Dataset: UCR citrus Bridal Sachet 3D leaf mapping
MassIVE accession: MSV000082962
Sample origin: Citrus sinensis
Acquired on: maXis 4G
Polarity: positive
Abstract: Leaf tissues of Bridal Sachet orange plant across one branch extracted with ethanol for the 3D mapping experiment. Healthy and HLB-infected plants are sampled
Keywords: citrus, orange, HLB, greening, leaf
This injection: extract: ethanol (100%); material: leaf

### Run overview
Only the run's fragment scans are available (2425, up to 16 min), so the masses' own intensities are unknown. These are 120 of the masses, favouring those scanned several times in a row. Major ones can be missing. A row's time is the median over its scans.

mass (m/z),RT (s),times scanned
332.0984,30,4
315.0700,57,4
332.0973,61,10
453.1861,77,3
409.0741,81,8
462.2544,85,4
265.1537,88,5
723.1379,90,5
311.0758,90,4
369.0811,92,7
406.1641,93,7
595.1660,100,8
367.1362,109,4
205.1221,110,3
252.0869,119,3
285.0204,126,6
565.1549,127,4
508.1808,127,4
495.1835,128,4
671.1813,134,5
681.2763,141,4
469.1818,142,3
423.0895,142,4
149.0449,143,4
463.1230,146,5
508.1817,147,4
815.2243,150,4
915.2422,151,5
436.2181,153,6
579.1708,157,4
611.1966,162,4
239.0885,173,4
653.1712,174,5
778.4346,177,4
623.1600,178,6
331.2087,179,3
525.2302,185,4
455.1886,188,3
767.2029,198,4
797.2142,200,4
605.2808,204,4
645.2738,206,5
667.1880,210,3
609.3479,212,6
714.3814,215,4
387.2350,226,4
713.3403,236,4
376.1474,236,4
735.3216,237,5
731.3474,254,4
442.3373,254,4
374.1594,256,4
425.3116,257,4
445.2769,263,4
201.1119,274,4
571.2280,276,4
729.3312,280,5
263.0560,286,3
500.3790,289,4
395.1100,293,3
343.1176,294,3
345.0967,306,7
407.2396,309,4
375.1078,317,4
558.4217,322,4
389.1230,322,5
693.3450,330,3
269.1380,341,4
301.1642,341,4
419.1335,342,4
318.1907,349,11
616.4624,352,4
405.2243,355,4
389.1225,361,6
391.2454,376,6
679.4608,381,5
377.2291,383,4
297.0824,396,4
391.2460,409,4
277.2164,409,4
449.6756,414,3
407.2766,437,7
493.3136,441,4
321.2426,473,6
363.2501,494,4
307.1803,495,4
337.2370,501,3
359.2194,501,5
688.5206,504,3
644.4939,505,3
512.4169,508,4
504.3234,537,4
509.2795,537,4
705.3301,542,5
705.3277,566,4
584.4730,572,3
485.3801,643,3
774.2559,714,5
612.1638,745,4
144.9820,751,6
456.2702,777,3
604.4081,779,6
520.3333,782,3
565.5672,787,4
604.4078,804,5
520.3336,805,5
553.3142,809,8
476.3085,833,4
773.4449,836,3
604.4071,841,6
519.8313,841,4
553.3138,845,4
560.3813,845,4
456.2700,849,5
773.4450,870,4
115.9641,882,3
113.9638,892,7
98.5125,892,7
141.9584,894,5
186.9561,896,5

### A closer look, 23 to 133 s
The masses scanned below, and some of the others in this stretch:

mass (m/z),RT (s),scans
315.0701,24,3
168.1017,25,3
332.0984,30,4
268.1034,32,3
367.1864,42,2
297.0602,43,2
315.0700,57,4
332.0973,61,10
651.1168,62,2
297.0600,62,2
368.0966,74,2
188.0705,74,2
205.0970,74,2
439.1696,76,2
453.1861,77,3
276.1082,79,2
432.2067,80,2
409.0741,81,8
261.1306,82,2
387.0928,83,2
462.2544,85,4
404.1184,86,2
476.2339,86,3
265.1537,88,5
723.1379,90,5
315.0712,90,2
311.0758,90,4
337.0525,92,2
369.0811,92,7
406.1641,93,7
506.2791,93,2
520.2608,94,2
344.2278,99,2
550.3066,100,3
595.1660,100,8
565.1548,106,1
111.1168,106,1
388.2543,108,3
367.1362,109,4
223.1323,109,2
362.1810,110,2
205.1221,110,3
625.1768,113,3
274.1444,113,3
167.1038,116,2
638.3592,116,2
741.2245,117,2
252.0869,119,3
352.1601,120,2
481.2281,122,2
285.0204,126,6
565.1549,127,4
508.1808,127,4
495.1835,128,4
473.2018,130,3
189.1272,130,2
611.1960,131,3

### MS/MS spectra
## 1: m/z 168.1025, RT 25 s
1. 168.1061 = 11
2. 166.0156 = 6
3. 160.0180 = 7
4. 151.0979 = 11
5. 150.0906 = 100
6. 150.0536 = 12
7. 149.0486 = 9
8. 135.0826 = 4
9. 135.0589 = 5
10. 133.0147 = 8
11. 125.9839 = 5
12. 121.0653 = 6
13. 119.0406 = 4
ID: C9H14NO2+; most likely C9H13NO2 as [M+H]+. No structure assigned. (p = 0.95).
Peak formulas, by exact mass:
- 150.0906 = C9H12NO+ loss of H2O
- 121.0653 = C8H9O+ loss of CH5NO

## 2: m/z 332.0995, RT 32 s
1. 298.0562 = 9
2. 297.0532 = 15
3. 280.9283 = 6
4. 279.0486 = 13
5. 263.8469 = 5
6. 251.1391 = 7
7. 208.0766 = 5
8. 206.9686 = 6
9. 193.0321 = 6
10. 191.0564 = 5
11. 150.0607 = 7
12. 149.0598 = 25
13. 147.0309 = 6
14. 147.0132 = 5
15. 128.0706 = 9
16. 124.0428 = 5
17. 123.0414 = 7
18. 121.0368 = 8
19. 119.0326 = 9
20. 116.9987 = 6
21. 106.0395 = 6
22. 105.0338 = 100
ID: C13H18NO9+; most likely C13H14O9 as [M+NH4]+. No structure assigned. (p = 0.93).
Ranked candidates for C13H14O9 [M+NH4]+:
- 2-benzoyloxy-3,4,5-trihydroxyhexanedioic acid, O=C(OC(C(=O)O)C(O)C(O)C(O)C(=O)O)c1ccccc1 (0.50)
- O=C(OC(C(O)C(=O)O)C(O)C(O)C(=O)O)c1ccccc1 (in silico) (0.04)
- none of these (0.46)
Peak formulas, by exact mass:
- 298.0562 = C12H12NO8+
- 279.0486 = C13H11O7+ loss of 2 H2O + NH3
- 193.0321 = C6H9O7+ loss of C7H9NO2
- 149.0598 = C9H9O2+ loss of C4H9NO7
- 119.0326 = C4H7O4+
- 105.0338 = C7H5O+

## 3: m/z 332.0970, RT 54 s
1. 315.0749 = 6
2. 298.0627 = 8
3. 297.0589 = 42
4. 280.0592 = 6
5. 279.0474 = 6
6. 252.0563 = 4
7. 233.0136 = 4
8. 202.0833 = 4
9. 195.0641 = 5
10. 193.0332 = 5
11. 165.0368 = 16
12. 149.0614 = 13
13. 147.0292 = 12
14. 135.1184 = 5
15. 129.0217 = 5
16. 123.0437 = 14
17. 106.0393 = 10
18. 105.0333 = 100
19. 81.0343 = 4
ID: C13H18NO9+; most likely C13H14O9 as [M+NH4]+. No structure assigned. (p = 0.96).
Ranked candidates for C13H14O9 [M+NH4]+:
- 2-benzoyloxy-3,4,5-trihydroxyhexanedioic acid, O=C(OC(C(=O)O)C(O)C(O)C(O)C(=O)O)c1ccccc1 (0.50)
- O=C(OC(C(O)C(=O)O)C(O)C(O)C(=O)O)c1ccccc1 (in silico) (0.04)
- none of these (0.46)
Peak formulas, by exact mass:
- 297.0589 = C13H13O8+ loss of H2O + NH3
- 279.0474 = C13H11O7+ loss of 2 H2O + NH3
- 195.0641 = C10H11O4+ loss of C3H7NO5
- 193.0332 = C6H9O7+ loss of C7H9NO2
- 147.0292 = C5H7O5+ loss of C8H11NO4
- 123.0437 = C7H7O2+
- 105.0333 = C7H5O+
- 81.0343 = C5H5O+

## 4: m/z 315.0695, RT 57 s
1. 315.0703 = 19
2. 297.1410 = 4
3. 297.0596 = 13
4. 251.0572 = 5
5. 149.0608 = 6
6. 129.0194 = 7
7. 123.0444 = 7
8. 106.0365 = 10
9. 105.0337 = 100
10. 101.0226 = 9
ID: Elutes with scan 3, and together they fit one molecule, C13H14O9, as [M+NH4]+ there and [M+H]+ here. That would make the ion C13H15O9+.
Peak formulas, by exact mass:
- 315.0703 = C13H15O9+ (precursor)
- 297.0596 = C13H13O8+ loss of H2O
- 123.0444 = C7H7O2+ loss of C6H8O7
- 105.0337 = C7H5O+
- 101.0226 = C4H5O3+

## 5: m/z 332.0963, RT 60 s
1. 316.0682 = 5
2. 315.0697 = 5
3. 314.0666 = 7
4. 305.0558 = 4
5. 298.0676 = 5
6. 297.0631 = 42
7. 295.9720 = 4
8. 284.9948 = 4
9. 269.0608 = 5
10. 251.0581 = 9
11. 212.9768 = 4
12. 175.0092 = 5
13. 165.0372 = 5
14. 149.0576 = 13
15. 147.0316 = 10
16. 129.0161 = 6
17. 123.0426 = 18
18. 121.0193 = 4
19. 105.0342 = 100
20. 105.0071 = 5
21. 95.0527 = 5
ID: C13H18NO9+; most likely C13H14O9 as [M+NH4]+. No structure assigned. (p = 0.96).
Ranked candidates for C13H14O9 [M+NH4]+:
- 2-benzoyloxy-3,4,5-trihydroxyhexanedioic acid, O=C(OC(C(=O)O)C(O)C(O)C(O)C(=O)O)c1ccccc1 (0.50)
- O=C(OC(C(O)C(=O)O)C(O)C(O)C(=O)O)c1ccccc1 (in silico) (0.04)
- none of these (0.46)
Peak formulas, by exact mass:
- 316.0682 = C12H14NO9+ loss of CH4
- 315.0697 = C13H15O9+ loss of NH3
- 165.0372 = C5H9O6+ loss of C8H9NO3
- 149.0576 = C9H9O2+ loss of C4H9NO7
- 123.0426 = C7H7O2+
- 105.0342 = C7H5O+

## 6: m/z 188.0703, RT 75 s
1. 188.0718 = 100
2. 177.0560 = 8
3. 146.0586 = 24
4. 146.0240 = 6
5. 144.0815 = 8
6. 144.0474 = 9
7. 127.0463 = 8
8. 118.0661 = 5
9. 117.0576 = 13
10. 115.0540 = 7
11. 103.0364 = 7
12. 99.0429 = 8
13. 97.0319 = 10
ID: Composition C11H10NO2+; not identified further. (p = 0.98).
Peak formulas, by exact mass:
- 188.0718 = C11H10NO2+ (precursor)
- 146.0586 = C9H8NO+ loss of C2H2O
- 144.0815 = C10H10N+ loss of CO2
- 118.0661 = C8H8N+ loss of C3H2O2
- 115.0540 = C9H7+ loss of C2H3NO2
- 99.0429 = C5H7O2+ loss of C6H3N

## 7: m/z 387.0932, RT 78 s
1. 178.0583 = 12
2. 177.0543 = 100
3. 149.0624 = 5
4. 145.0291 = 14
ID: C16H19O11+; most likely C16H18O11 as [M+H]+. No structure assigned. (p = 0.97).
Peak formulas, by exact mass:
- 177.0543 = C10H9O3+
- 145.0291 = C9H5O2+

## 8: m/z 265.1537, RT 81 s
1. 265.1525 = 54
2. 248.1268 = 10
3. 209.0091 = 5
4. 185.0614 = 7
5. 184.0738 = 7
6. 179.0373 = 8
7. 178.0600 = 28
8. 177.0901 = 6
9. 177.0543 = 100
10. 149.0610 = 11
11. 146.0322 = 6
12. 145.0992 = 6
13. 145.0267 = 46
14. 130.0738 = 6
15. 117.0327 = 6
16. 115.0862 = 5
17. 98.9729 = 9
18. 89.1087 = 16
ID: C14H20N2O3, [M+H]+: Feruloylputrescine or an isomer (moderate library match). C(=O)(C=Cc1ccc(O)c(OC)c1)NCCCCN. Class: Cinnamic acids and derivatives.
Peak formulas, by exact mass:
- 265.1525 = C14H21N2O3+ (precursor)
- 248.1268 = C14H18NO3+ loss of NH3
- 177.0543 = C10H9O3+ loss of C4H12N2
- 145.0267 = C9H5O2+
- 117.0327 = C8H5O+ loss of C6H16N2O2
- 115.0862 = C5H11N2O+ loss of C9H10O2

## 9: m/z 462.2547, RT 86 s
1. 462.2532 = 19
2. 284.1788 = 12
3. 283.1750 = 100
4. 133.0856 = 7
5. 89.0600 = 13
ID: C18H40NO12+; most likely C18H36O12 as [M+NH4]+. No structure assigned. (p = 0.99). Class: Organooxygen compounds.
Ranked candidates for C18H36O12 [M+NH4]+:
- OCCOCCOCCOCCOCCOCCOC1OC(CO)C(O)C(O)C1O (in silico) (0.20)
- none of these (0.80)
Peak formulas, by exact mass:
- 462.2532 = C18H40NO12+ (precursor)
- 283.1750 = C12H27O7+ loss of C6H13NO5
- 133.0856 = C6H13O3+
- 89.0600 = C4H9O2+

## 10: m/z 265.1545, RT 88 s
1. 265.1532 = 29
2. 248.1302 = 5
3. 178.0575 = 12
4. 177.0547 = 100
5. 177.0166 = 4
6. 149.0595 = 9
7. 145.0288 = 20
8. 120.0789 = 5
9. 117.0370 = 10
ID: Formula C14H20N2O3, ion [M+H]+. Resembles Feruloylputrescine (c1c(C=CC(=O)NCCCCN)ccc(O)c1OC) but not peak for peak; possibly an isomer. (Phenylpropanoids and polyketides > Cinnamic acids and derivatives).
Peak formulas, by exact mass:
- 265.1532 = C14H21N2O3+ (precursor)
- 177.0547 = C10H9O3+ loss of C4H12N2
- 149.0595 = C9H9O2+ loss of C5H12N2O
- 145.0288 = C9H5O2+

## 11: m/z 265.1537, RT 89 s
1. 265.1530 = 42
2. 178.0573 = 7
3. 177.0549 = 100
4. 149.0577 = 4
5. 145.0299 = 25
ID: Putatively Feruloylputrescine (C14H20N2O3, [M+H]+): COc1cc(C=CC(=O)NCCCCN)ccc1O. (Phenylpropanoids and polyketides / Cinnamic acids and derivatives).
Peak formulas, by exact mass:
- 265.1530 = C14H21N2O3+ (precursor)
- 177.0549 = C10H9O3+ feruloyl acylium
- 149.0577 = C9H9O2+ (*C=Cc1ccc(O)c(OC)c1)

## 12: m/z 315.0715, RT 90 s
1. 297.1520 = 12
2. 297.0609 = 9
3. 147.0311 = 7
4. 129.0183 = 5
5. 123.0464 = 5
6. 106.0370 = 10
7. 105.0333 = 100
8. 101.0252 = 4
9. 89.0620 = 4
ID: Composition C13H15O9+; not identified further. Another ion of the same compound would help confirm this. (p = 0.92).
Peak formulas, by exact mass:
- 297.0609 = C13H13O8+ loss of H2O
- 129.0183 = C5H5O4+ loss of C8H10O5
- 105.0333 = C7H5O+

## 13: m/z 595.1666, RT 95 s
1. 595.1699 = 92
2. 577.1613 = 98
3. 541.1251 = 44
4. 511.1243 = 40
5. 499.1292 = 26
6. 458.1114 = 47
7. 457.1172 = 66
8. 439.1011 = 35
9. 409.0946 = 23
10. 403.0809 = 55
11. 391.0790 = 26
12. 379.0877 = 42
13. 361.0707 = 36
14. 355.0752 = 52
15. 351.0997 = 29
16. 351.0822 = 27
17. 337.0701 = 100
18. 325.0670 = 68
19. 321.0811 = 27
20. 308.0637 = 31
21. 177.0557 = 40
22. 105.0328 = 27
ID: Composition C27H31O15+; not identified further. (p = 1.00).
Peak formulas, by exact mass:
- 595.1699 = C27H31O15+ (precursor)
- 511.1243 = C26H23O11+
- 457.1172 = C16H25O15+ loss of C11H6
- 409.0946 = C15H21O13+ loss of C12H10O2
- 379.0877 = C14H19O12+
- 351.0997 = C24H15O3+
- 351.0822 = C20H15O6+
- 337.0701 = C19H13O6+
- 325.0670 = C18H13O6+
- 321.0811 = C12H17O10+
- 105.0328 = C7H5O+

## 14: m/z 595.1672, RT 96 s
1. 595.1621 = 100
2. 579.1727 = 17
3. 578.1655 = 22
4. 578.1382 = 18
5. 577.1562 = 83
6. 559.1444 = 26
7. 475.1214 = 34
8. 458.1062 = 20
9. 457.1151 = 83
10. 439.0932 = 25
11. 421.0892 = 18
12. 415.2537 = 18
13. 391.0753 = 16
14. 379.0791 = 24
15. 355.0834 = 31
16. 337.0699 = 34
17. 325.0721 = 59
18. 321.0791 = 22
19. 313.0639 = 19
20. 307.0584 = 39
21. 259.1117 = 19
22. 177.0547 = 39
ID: Composition C27H31O15+; not identified further. (p = 1.00).
Peak formulas, by exact mass:
- 595.1621 = C27H31O15+ (precursor)
- 577.1562 = C27H29O14+ loss of H2O
- 559.1444 = C27H27O13+ loss of 2 H2O
- 475.1214 = C23H23O11+ loss of C4H8O4
- 337.0699 = C19H13O6+
- 321.0791 = C12H17O10+
- 307.0584 = C18H11O5+
- 259.1117 = C19H15O+
- 177.0547 = C10H9O3+

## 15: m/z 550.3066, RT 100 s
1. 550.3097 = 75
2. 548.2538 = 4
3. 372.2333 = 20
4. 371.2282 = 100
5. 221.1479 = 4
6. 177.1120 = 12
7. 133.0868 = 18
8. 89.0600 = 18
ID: C22H48NO14+; most likely C22H44O14 as [M+NH4]+. No structure assigned. (p = 0.91). Class: Organooxygen compounds.
Ranked candidates for C22H44O14 [M+NH4]+:
- OCCOCCOCCOCCOCCOCCOCCOCCOC1OC(CO)C(O)C(O)C1O (in silico) (0.20)
- none of these (0.80)
Peak formulas, by exact mass:
- 550.3097 = C22H48NO14+ (precursor)
- 371.2282 = C16H35O9+ loss of C6H13NO5
- 177.1120 = C8H17O4+
- 133.0868 = C6H13O3+
- 89.0600 = C4H9O2+

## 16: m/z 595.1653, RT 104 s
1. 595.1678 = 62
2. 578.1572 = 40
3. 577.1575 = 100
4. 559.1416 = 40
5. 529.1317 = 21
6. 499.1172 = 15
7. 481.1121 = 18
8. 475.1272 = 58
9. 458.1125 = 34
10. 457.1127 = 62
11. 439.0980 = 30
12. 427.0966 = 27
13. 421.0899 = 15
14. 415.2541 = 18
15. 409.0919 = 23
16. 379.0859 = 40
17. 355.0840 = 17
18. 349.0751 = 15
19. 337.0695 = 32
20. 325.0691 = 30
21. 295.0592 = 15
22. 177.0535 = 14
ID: Composition C27H31O15+; not identified further. (p = 1.00).
Peak formulas, by exact mass:
- 595.1678 = C27H31O15+ (precursor)
- 577.1575 = C27H29O14+ loss of H2O
- 559.1416 = C27H27O13+ loss of 2 H2O
- 529.1317 = C26H25O12+
- 499.1172 = C25H23O11+
- 481.1121 = C25H21O10+
- 427.0966 = C22H19O9+ loss of C5H12O6
- 379.0859 = C14H19O12+
- 355.0840 = C12H19O12+
- 349.0751 = C13H17O11+
- 337.0695 = C19H13O6+
- 325.0691 = C18H13O6+
- 295.0592 = C17H11O5+
- 177.0535 = C10H9O3+

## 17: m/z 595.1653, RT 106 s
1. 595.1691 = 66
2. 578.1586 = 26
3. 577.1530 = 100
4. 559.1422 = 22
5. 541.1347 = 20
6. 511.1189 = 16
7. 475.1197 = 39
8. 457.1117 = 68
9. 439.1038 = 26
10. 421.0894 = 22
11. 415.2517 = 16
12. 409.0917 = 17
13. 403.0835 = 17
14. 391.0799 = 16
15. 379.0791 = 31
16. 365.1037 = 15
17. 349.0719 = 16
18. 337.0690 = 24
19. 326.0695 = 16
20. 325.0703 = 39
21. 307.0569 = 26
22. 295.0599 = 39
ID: C27H30O15, [M+H]+: Vicenin 2 or an isomer (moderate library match). OC1C(c2c(O)c(C3OC(CO)C(O)C(O)C3O)c3oc(-c4ccc(O)cc4)cc(=O)c3c2O)OC(CO)C(O)C1O. Belongs to Phenylpropanoids and polyketides / Flavonoids.
Peak formulas, by exact mass:
- 595.1691 = C27H31O15+ (precursor)
- 577.1530 = C27H29O14+ loss of H2O
- 559.1422 = C27H27O13+ loss of 2 H2O
- 541.1347 = C27H25O12+ loss of 3 H2O
- 511.1189 = C26H23O11+
- 475.1197 = C23H23O11+ loss of C4H8O4
- 457.1117 = C23H21O10+ loss of C4H10O5
- 439.1038 = C16H23O14+ loss of C11H8O
- 403.0835 = C16H19O12+ loss of C11H12O3
- 349.0719 = C13H17O11+
- 337.0690 = C19H13O6+
- 325.0703 = C18H13O6+
- 307.0569 = C18H11O5+
- 295.0599 = C17H11O5+

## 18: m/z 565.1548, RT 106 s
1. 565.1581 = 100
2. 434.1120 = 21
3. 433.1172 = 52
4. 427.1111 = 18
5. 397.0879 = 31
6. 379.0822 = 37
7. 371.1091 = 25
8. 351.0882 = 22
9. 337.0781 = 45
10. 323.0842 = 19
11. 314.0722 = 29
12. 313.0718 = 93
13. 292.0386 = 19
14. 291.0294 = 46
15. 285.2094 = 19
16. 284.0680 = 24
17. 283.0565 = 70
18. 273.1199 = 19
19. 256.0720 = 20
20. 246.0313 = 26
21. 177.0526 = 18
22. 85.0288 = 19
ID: C26H29O14+; most likely C26H28O14 as [M+H]+. No structure assigned. (p = 0.98).
Peak formulas, by exact mass:
- 565.1581 = C26H29O14+ (precursor)
- 397.0879 = C21H17O8+ loss of C5H12O6
- 379.0822 = C14H19O12+ loss of C12H10O2
- 371.1091 = C20H19O7+ loss of C6H10O7
- 337.0781 = C12H17O11+
- 313.0718 = C17H13O6+
- 283.0565 = C16H11O5+
- 177.0526 = C10H9O3+
- 85.0288 = C4H5O2+

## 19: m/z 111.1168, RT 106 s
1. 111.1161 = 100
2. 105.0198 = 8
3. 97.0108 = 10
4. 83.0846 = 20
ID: Composition C8H15+; not identified further. (p = 0.97).
Peak formulas, by exact mass:
- 111.1161 = C8H15+ (precursor)
- 83.0846 = C6H11+ loss of C2H4

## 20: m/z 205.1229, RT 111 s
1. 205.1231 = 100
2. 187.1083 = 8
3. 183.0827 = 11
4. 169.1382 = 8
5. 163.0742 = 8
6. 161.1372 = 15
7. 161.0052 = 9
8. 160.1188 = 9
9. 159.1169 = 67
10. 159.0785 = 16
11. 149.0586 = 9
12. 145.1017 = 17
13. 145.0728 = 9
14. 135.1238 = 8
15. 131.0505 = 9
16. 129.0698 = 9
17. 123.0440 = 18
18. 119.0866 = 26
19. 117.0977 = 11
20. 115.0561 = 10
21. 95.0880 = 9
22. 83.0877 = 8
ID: Composition C13H17O2+; not identified further. (p = 0.98).
Peak formulas, by exact mass:
- 205.1231 = C13H17O2+ (precursor)
- 163.0742 = C10H11O2+ loss of C3H6
- 159.1169 = C12H15+ loss of CH2O2
- 159.0785 = C11H11O+ loss of C2H6O
- 149.0586 = C9H9O2+ loss of C4H8
- 145.1017 = C11H13+ loss of C2H4O2
- 129.0698 = C10H9+ loss of C3H8O2
- 123.0440 = C7H7O2+ loss of C6H10
- 119.0866 = C9H11+ loss of C4H6O2

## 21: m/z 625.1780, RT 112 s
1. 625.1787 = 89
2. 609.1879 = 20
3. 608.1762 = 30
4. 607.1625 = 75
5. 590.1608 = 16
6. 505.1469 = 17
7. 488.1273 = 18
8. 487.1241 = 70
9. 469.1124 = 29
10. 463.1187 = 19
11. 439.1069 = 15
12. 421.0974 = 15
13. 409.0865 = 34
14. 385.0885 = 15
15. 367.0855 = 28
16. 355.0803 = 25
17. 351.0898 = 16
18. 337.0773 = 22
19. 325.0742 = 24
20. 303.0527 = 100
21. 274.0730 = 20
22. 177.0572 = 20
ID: Composition C28H33O16+; not identified further. (p = 0.96).
Peak formulas, by exact mass:
- 607.1625 = C28H31O15+ loss of H2O
- 469.1124 = C17H25O15+ loss of C11H8O
- 463.1187 = C22H23O11+ loss of C6H10O5
- 439.1069 = C16H23O14+ loss of C12H10O2
- 421.0974 = C16H21O13+
- 385.0885 = C20H17O8+
- 367.0855 = C13H19O12+
- 355.0803 = C19H15O7+
- 351.0898 = C13H19O11+
- 337.0773 = C12H17O11+
- 325.0742 = C11H17O11+
- 303.0527 = C8H15O12+

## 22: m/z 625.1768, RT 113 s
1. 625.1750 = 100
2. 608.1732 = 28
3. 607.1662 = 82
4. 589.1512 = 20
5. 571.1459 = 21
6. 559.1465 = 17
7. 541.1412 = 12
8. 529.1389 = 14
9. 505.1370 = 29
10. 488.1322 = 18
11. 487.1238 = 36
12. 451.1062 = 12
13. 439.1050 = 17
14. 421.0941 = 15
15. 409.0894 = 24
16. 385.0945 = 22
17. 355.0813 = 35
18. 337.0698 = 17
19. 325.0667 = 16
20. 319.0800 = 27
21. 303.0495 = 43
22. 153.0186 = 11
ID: Composition C28H33O16+; not identified further. (p = 0.99).
Peak formulas, by exact mass:
- 625.1750 = C28H33O16+ (precursor)
- 607.1662 = C28H31O15+ loss of H2O
- 589.1512 = C28H29O14+ loss of 2 H2O
- 571.1459 = C28H27O13+ loss of 3 H2O
- 559.1465 = C27H27O13+
- 505.1370 = C24H25O12+ loss of C4H8O4
- 451.1062 = C17H23O14+ loss of C11H10O2
- 439.1050 = C16H23O14+ loss of C12H10O2
- 421.0941 = C16H21O13+
- 385.0945 = C13H21O13+
- 355.0813 = C19H15O7+
- 337.0698 = C19H13O6+
- 319.0800 = C16H15O7+
- 303.0495 = C15H11O7+
- 153.0186 = C7H5O4+

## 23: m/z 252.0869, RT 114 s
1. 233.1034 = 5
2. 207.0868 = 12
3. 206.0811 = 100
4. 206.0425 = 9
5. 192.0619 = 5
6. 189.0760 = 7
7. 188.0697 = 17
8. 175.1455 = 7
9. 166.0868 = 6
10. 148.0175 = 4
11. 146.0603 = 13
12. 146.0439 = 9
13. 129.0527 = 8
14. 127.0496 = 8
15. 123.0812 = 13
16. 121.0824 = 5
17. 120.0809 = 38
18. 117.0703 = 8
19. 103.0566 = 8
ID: C12H14NO5+; most likely C12H13NO5 as [M+H]+. No structure assigned. (p = 0.82).
Ranked candidates for C12H13NO5 [M+H]+:
- n-carboxyacetyl-d-phenylalanine, O=C(O)CC(=O)NC(Cc1ccccc1)C(=O)O (0.12)
- 2-[(2-methoxy-2-oxoacetyl)amino]-3-phenylpropanoic acid, COC(=O)C(=O)NC(Cc1ccccc1)C(=O)O (in silico) (0.04)
- none of these (0.84)
Peak formulas, by exact mass:
- 206.0811 = C11H12NO3+ loss of CH2O2
- 206.0425 = C10H8NO4+ loss of C2H6O
- 188.0697 = C11H10NO2+ loss of CH2O2 + H2O
- 166.0868 = C9H12NO2+ loss of C3H2O3
- 146.0603 = C9H8NO+ loss of C3H6O4
- 146.0439 = C5H8NO4+ loss of C7H6O
- 129.0527 = C6H9O3+ loss of C6H5NO2
- 123.0812 = C8H11O+ loss of C4H3NO4
- 120.0809 = C8H10N+ loss of C4H4O5
- 117.0703 = C9H9+ loss of C3H5NO5

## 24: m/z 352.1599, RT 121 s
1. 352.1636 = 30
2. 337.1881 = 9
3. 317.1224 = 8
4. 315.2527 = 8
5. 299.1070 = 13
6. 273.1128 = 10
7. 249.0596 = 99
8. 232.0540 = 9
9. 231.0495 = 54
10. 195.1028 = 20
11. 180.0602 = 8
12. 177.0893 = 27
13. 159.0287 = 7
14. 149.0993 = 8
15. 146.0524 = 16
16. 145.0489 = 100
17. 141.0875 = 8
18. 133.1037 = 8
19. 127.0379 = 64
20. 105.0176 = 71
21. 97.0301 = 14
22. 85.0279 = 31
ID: C14H26NO9+; most likely C14H22O9 as [M+NH4]+. No structure assigned. (p = 0.94).
Ranked candidates for C14H22O9 [M+NH4]+:
- CC(C)=CCOC1OC(COC(=O)CC(=O)O)C(O)C(O)C1O (in silico) (0.08)
- C=CC(C)(C)OC1OC(COC(=O)CC(=O)O)C(O)C(O)C1O (in silico) (0.03)
- none of these (0.89)
Peak formulas, by exact mass:
- 317.1224 = C14H21O8+ loss of H2O + NH3
- 249.0596 = C9H13O8+ loss of C5H13NO
- 177.0893 = C11H13O2+
- 159.0287 = C6H7O5+ loss of C8H19NO4
- 145.0489 = C6H9O4+
- 127.0379 = C6H7O3+
- 105.0176 = C3H5O4+
- 85.0279 = C4H5O2+

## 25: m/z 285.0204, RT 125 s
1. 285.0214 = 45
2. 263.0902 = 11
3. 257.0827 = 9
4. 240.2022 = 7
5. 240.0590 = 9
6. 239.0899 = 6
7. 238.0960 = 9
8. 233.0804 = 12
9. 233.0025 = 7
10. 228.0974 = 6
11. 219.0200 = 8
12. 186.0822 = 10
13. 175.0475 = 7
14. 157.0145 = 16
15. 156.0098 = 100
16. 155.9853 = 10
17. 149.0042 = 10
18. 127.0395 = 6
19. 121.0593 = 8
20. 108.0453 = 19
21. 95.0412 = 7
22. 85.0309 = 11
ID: [M+H]+ of C10H9ClN4O2S: Sulfaclozine, Nc1ccc(S(=O)(=O)Nc2cncc(Cl)n2)cc1, or an isomer much like it. (p = 0.93). Class: Benzene and substituted derivatives.
Ranked candidates for C10H9ClN4O2S [M+H]+:
- Sulfaclozine, Nc1ccc(S(=O)(=O)Nc2cncc(Cl)n2)cc1 (0.43)
- Sulfachloropyridazine, Nc1ccc(S(=O)(=O)Nc2ccc(Cl)nn2)cc1 (0.25)
- none of these (0.32)
Peak formulas, by exact mass:
- 285.0214 = C10H10ClN4O2S+ (precursor)
- 219.0200 = C10H7N2O2S+ loss of H3ClN2
- 156.0098 = C6H6NO2S+ loss of C4H4ClN3
- 149.0042 = C8H5OS+ loss of C2H5ClN4O
- 108.0453 = C6H6NO+ loss of C4H4ClN3OS

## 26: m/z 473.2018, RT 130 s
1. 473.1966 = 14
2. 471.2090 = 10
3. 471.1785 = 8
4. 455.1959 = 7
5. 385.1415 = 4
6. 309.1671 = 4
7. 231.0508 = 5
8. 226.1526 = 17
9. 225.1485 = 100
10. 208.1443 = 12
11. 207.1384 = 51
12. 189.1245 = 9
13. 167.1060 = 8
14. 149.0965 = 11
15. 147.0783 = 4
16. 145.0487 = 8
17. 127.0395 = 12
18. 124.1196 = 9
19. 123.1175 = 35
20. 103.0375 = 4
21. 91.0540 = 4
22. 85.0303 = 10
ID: C22H33O11+; most likely C22H32O11 as [M+H]+. No structure assigned. (p = 0.92).
Peak formulas, by exact mass:
- 473.1966 = C22H33O11+ (precursor)
- 309.1671 = C17H25O5+ loss of C5H8O6
- 231.0508 = C9H11O7+
- 225.1485 = C13H21O3+
- 207.1384 = C13H19O2+
- 167.1060 = C10H15O2+
- 149.0965 = C10H13O+
- 147.0783 = C10H11O+
- 145.0487 = C6H9O4+
- 127.0395 = C6H7O3+
- 123.1175 = C9H15+
- 103.0375 = C4H7O3+
- 91.0540 = C7H7+

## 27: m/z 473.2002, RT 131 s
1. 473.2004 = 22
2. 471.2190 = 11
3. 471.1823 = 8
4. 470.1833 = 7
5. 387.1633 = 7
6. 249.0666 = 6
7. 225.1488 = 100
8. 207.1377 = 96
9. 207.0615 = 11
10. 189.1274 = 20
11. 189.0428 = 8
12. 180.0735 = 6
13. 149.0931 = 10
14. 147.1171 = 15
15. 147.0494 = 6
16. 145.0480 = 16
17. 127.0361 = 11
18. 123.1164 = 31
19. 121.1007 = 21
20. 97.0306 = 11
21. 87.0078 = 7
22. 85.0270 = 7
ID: C22H33O11+; most likely C22H32O11 as [M+H]+. No structure assigned. (p = 0.91).
Peak formulas, by exact mass:
- 473.2004 = C22H33O11+ (precursor)
- 387.1633 = C18H27O9+ loss of C4H6O2
- 225.1488 = C13H21O3+
- 207.1377 = C13H19O2+
- 189.1274 = C13H17O+
- 147.1171 = C11H15+
- 145.0480 = C6H9O4+
- 123.1164 = C9H15+
- 121.1007 = C9H13+
- 87.0078 = C3H3O3+
- 85.0270 = C4H5O2+

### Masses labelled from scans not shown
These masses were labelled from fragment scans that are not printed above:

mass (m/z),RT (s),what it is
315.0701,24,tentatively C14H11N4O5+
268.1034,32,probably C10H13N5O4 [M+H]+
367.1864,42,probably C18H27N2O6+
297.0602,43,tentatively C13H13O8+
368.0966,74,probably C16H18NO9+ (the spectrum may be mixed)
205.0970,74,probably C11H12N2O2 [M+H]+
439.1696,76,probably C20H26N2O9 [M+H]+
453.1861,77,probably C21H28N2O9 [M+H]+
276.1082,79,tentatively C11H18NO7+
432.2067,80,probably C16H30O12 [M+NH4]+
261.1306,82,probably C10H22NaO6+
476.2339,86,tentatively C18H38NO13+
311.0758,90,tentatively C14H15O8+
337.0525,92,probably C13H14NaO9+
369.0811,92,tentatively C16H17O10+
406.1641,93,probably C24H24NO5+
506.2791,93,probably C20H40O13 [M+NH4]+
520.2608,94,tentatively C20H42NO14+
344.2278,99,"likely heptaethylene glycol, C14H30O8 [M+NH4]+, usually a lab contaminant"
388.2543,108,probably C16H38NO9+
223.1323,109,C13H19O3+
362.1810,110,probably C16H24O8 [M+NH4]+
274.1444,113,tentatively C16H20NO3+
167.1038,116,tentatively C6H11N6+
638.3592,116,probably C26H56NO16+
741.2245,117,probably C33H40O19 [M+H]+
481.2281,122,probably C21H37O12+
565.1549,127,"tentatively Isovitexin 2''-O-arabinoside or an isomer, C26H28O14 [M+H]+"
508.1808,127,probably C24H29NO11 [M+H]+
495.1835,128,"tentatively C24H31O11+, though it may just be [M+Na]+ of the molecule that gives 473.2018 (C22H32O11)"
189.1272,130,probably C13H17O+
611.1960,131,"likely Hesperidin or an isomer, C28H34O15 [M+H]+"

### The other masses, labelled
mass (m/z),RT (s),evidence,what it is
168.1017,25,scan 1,probably C9H13NO2 [M+H]+
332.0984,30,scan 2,probably C13H14O9 [M+NH4]+
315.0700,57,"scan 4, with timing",probably [M+H]+ of the molecule that gives 332.0973 (C13H14O9)
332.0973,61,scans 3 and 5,probably C13H14O9 [M+NH4]+
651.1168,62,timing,probably [2M+Na]+ of the molecule that gives 332.0973 (C13H14O9)
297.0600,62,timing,probably [M+H-H2O]+ of the molecule that gives 332.0973 (C13H14O9)
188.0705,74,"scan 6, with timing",probably [M+H-NH3]+ of the molecule that gives 205.0970 (C11H12N2O2)
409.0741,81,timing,probably [M+Na]+ of the molecule that gives 387.0928 (C16H18O11)
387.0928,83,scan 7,probably C16H18O11 [M+H]+
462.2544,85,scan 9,probably C18H36O12 [M+NH4]+
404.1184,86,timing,probably [M+NH4]+ of the molecule that gives 387.0928 (C16H18O11)
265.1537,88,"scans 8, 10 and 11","putatively Feruloylputrescine, C14H20N2O3 [M+H]+"
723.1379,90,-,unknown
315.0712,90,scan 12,probably C13H15O9+
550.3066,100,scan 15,probably C22H44O14 [M+NH4]+
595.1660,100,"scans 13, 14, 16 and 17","tentatively Vicenin 2 or an isomer, C27H30O15 [M+H]+"
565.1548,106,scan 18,probably C26H28O14 [M+H]+
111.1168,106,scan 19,C8H15+
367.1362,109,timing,probably [M+Na]+ of the molecule that gives 362.1810 (C16H24O8)
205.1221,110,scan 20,C13H17O2+
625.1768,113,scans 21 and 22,C28H33O16+
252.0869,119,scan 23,probably C12H13NO5 [M+H]+
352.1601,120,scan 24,probably C14H22O9 [M+NH4]+
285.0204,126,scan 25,"Sulfaclozine or an isomer, C10H9ClN4O2S [M+H]+, often an added standard"
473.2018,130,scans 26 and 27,probably C22H32O11 [M+H]+

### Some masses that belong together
- At 61 s, 4 masses probably come from one molecule, C13H14O9: 332.0973 [M+NH4]+, 315.0700 [M+H]+, 297.0600 [M+H-H2O]+ and 651.1168 [2M+Na]+.
- At 74 s, 2 masses probably come from one molecule, C11H12N2O2: 205.0970 [M+H]+ and 188.0705 [M+H-NH3]+.
- At 83 s, 3 masses probably come from one molecule, C16H18O11: 387.0928 [M+H]+, 409.0741 [M+Na]+ and 404.1184 [M+NH4]+.
- At 110 s, 2 masses probably come from one molecule, C16H24O8: 362.1810 [M+NH4]+ and 367.1362 [M+Na]+.